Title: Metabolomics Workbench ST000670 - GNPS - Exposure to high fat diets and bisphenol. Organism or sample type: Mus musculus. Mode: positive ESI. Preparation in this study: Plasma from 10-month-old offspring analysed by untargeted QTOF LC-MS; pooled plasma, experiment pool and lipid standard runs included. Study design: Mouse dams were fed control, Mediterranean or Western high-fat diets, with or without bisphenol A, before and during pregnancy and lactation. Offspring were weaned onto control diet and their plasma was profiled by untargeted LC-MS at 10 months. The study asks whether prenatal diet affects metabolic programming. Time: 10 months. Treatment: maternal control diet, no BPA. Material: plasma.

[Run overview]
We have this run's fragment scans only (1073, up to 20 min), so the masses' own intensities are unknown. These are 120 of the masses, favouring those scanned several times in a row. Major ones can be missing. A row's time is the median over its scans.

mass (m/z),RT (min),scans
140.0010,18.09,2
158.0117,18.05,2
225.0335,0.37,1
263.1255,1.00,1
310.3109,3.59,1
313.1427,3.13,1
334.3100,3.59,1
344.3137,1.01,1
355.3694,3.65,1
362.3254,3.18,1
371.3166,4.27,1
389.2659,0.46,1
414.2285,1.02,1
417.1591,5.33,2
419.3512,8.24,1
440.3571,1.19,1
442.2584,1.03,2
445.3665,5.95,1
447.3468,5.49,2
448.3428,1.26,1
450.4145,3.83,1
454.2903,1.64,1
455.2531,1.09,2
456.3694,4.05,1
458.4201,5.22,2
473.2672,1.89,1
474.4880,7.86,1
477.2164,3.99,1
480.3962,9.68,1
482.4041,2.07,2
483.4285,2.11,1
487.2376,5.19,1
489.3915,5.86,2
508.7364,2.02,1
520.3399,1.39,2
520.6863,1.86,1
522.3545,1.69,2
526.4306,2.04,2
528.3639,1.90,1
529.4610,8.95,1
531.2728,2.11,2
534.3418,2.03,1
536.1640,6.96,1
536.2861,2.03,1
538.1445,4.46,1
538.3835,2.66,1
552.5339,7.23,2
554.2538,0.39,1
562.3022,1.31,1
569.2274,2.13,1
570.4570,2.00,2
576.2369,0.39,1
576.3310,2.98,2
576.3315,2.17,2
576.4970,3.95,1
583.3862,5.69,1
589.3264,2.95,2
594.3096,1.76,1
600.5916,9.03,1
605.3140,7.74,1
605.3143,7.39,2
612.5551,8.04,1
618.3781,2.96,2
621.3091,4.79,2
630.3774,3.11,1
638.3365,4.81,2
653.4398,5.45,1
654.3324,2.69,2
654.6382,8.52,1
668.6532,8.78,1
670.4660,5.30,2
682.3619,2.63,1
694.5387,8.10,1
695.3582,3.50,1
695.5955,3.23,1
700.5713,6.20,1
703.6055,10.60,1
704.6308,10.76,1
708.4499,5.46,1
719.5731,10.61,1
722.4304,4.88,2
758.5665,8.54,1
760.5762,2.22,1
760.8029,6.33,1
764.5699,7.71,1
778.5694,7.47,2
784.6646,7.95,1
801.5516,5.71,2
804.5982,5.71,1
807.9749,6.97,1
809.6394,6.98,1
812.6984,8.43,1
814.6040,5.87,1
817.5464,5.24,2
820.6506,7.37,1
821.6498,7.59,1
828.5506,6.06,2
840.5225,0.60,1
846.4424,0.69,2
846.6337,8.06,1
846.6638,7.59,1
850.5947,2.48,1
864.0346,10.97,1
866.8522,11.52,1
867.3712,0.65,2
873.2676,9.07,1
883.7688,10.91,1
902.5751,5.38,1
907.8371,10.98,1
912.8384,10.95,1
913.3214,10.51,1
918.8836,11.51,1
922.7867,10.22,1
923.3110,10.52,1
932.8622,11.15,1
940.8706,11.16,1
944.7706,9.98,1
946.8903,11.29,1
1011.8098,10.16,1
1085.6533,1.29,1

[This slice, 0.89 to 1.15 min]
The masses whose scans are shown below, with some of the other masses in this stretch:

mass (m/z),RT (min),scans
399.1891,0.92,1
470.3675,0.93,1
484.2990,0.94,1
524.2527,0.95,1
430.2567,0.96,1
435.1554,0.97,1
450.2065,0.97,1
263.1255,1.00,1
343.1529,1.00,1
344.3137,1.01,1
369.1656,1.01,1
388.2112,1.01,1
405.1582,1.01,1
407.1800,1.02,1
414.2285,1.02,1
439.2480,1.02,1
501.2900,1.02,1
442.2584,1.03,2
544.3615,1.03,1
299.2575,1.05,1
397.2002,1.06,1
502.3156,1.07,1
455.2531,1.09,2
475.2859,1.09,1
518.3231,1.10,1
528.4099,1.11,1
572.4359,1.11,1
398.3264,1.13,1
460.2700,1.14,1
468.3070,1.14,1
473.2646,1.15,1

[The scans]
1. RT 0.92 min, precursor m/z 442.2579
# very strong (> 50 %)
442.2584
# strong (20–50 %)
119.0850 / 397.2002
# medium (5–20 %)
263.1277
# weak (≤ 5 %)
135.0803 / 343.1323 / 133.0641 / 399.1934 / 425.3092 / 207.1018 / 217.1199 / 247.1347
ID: Ion formula probably C26H36NO5+. (p = 0.56).
Peak assignments:
- 119.0850 = C9H11+
- 133.0641 = C9H9O+
- 135.0803 = C9H11O+
- 207.1018 = C12H15O3+
- 263.1277 = C15H19O4+
- 397.2002 = C24H29O5+
- 442.2584 = C26H36NO5+ precursor

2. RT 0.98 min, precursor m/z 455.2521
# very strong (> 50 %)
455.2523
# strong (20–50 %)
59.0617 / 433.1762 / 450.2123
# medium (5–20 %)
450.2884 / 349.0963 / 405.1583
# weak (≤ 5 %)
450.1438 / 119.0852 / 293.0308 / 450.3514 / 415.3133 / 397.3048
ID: Ion formula probably C26H35N2O5+. This ion alone may not settle the call.

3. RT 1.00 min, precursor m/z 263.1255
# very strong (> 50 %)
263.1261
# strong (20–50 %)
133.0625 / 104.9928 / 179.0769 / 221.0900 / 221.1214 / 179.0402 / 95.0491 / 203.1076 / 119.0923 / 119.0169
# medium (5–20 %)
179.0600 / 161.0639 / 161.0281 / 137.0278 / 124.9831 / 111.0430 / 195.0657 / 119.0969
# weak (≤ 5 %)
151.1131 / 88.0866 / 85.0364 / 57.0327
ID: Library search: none. No formula scored well. Small ions: 88.0866 C3H10N3+, 57.0327 C3H5O+.

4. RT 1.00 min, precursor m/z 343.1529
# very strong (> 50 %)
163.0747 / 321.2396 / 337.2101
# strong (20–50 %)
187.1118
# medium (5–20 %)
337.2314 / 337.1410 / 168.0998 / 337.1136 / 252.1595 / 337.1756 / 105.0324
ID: [M+H]+ of C20H22O5; best candidate, uncertain: Di(propylene glycol) dibenzoate, CC(COCC(C)OC(=O)c1ccccc1)OC(=O)c1ccccc1.

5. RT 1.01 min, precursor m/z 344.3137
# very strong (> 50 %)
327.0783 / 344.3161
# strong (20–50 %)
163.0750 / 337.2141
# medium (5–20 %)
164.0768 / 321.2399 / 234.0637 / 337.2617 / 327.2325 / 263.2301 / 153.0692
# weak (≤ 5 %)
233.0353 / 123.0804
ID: Ion formula probably C20H42NO3+. This scan alone may not settle the call. Much of the strong signal is not assigned to this ion.

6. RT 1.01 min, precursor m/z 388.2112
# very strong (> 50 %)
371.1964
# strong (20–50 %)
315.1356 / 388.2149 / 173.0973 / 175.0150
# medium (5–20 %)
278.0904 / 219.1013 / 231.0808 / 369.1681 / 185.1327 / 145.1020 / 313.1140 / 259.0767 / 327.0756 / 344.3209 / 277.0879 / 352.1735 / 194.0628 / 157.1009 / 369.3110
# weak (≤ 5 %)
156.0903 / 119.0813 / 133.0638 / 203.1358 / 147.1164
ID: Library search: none. No formula scored well. Small ions: 157.1009 C12H13+, 145.1020 C11H13+.

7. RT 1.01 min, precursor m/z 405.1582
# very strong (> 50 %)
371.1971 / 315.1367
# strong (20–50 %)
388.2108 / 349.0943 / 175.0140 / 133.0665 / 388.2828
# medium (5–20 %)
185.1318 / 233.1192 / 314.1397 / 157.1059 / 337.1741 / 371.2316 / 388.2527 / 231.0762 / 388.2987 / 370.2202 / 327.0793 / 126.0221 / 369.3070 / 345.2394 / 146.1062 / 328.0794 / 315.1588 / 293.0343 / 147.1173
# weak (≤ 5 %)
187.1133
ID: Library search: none. No formula scored well. Precursor loses C4H8 to 349.0943. Small ions: 147.1173 C11H15+.

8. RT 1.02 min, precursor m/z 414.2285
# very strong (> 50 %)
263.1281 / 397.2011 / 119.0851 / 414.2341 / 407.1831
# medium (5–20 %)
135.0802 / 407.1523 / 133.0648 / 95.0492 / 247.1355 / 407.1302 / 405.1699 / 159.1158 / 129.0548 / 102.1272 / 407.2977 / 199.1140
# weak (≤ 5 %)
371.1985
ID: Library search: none. Candidate ion formulas, none certain: C24H32NO5+, score 0.65. Assuming C24H32NO5+: fragments: 397.2011 C24H29O5+, 263.1281 C15H19O4+, 159.1158 C12H15+, 135.0802 C9H11O+, 133.0648 C9H9O+, 129.0548 C6H9O3+, 119.0851 C9H11+, 95.0492 C6H7O+. Precursor loses NH3 to 397.2011.

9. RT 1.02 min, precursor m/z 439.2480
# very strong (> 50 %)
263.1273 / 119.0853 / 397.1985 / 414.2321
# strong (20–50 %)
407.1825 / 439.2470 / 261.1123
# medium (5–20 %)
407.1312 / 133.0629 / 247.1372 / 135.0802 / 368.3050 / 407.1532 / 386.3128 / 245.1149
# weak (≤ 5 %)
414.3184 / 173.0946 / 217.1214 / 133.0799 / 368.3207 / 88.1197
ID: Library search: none. Candidate ion formulas, none certain: C25H36NaO5+, score 0.09. Small ions: 119.0853 C9H11+.

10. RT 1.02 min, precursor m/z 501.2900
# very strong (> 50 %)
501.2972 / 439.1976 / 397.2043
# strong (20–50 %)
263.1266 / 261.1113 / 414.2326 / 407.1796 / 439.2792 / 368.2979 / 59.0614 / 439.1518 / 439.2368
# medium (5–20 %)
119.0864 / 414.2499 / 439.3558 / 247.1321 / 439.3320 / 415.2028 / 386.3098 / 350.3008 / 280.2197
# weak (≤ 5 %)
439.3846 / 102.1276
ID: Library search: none. No formula scored well. Small ions: 119.0864 C9H11+, 102.1276 C6H16N+, 59.0614 C2H7N2+.

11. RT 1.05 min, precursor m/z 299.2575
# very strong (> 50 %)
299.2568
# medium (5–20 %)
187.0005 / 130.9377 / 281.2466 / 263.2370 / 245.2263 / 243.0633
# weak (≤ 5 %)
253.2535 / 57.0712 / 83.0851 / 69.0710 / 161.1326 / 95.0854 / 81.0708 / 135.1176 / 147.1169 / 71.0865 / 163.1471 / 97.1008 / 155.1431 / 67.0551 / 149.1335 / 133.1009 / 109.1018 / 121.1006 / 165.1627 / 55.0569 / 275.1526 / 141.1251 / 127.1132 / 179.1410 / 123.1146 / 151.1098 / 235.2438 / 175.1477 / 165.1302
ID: Ion C18H35O3+, likely [M+H]+ of C18H34O3; structure open. (p = 0.95). Likely class: Fatty Acyls.
Peak assignments:
- 67.0551 = C5H7+
- 71.0865 = C5H11+
- 81.0708 = C6H9+
- 83.0851 = C6H11+
- 95.0854 = C7H11+
- 97.1008 = C7H13+
- 109.1018 = C8H13+
- 121.1006 = C9H13+
- 133.1009 = C10H13+
- 135.1176 = C10H15+
- 147.1169 = C11H15+
- 149.1335 = C11H17+
- 155.1431 = C10H19O+
- 161.1326 = C12H17+
- 163.1471 = C12H19+
- 165.1627 = C12H21+
- 245.2263 = C18H29+
- 253.2535 = C17H33O+
- 263.2370 = C18H31O+
- 281.2466 = C18H33O2+
- 299.2568 = C18H35O3+ precursor
Possible structures for C18H34O3 [M+H]+ (probability):
- 10-Oxooctadecanoic acid, CCCCCCCCC(=O)CCCCCCCCC(=O)O: 0.16
- FA 18:1+1O, CCCCCCCCC1OC1CCCCCCCC(=O)O: 0.07
- 9-Oxooctadecanoic acid, CCCCCCCCCC(=O)CCCCCCCC(=O)O: 0.04
- 8-oxo-octadecanoic acid, CCCCCCCCCCC(=O)CCCCCCC(=O)O: 0.04
- other: 0.69

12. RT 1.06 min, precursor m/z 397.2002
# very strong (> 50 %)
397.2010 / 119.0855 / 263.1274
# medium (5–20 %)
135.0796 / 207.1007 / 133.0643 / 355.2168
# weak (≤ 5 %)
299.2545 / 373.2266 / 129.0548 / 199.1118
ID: The ion is C24H29O5+. (p = 0.94).
Peak assignments:
- 119.0855 = C9H11+
- 129.0548 = C6H9O3+
- 133.0643 = C9H9O+
- 135.0796 = C9H11O+
- 199.1118 = C14H15O+
- 207.1007 = C12H15O3+
- 263.1274 = C15H19O4+
- 397.2010 = C24H29O5+ precursor
Possible structures for C24H30O6 [M+H-H2O]+ (probability):
- Dimethyldibenzylidene sorbitol, Cc1ccc(C2OC3COC(c4ccc(C)c(C)c4)OC3C(C(O)CO)O2)cc1C: 0.21
- Cc1ccc(C)c(C2OC3COC(c4cc(C)ccc4C)OC3C(C(O)CO)O2)c1: 0.04
- other: 0.75

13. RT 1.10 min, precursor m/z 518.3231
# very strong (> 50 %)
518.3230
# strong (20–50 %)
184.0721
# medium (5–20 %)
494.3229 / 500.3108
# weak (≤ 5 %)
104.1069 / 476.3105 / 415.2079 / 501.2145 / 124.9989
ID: Level 3: LPC 18:3 | C26H48NO7P | [M+H]+.
Peak assignments:
- 104.1069 = C5H14NO+
- 124.9989 = C2H6O4P+
- 184.0721 = C5H15NO4P+
- 476.3105 = C24H47NO6P+
- 500.3108 = C26H47NO6P+
- 518.3230 = C26H49NO7P+ precursor

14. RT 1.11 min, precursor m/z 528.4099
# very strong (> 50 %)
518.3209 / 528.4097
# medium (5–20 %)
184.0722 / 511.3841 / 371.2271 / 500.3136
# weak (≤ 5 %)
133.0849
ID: Ion formula probably C26H58NO9+. Much of the strong signal is not assigned to this ion.

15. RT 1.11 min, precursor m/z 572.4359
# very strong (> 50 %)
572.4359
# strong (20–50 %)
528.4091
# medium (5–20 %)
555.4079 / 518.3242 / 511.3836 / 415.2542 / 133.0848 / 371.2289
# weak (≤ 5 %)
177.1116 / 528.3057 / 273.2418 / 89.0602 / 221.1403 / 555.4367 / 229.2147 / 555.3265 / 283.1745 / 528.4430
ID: Ion C28H62NO10+, likely [M+NH4]+ of C28H58O10; structure open.

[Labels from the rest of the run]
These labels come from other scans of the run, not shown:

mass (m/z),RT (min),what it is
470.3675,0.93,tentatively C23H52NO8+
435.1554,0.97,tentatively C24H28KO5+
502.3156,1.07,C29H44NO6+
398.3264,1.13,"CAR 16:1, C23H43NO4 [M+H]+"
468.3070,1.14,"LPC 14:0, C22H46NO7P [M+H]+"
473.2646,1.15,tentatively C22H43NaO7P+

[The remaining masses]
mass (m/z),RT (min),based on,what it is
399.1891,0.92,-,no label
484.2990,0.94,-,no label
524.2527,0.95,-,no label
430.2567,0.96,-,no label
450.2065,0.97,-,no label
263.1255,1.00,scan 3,no label
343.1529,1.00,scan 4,"tentatively Di(propylene glycol) dibenzoate, C20H22O5 [M+H]+, usually a lab contaminant"
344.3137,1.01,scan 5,tentatively C20H42NO3+ (the spectrum may be mixed)
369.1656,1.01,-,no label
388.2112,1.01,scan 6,no label
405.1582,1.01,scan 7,no label
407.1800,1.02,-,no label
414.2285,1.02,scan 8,no label
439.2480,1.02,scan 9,no label
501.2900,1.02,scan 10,no label
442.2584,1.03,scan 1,tentatively C26H36NO5+
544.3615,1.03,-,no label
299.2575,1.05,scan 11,probably C18H34O3 [M+H]+
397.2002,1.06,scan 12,C24H29O5+
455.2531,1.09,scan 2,tentatively C26H35N2O5+
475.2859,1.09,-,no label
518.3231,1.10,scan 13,"LPC 18:3, C26H48NO7P [M+H]+"
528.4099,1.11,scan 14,tentatively C26H58NO9+ (the spectrum may be mixed)
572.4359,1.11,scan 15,probably C28H58O10 [M+NH4]+
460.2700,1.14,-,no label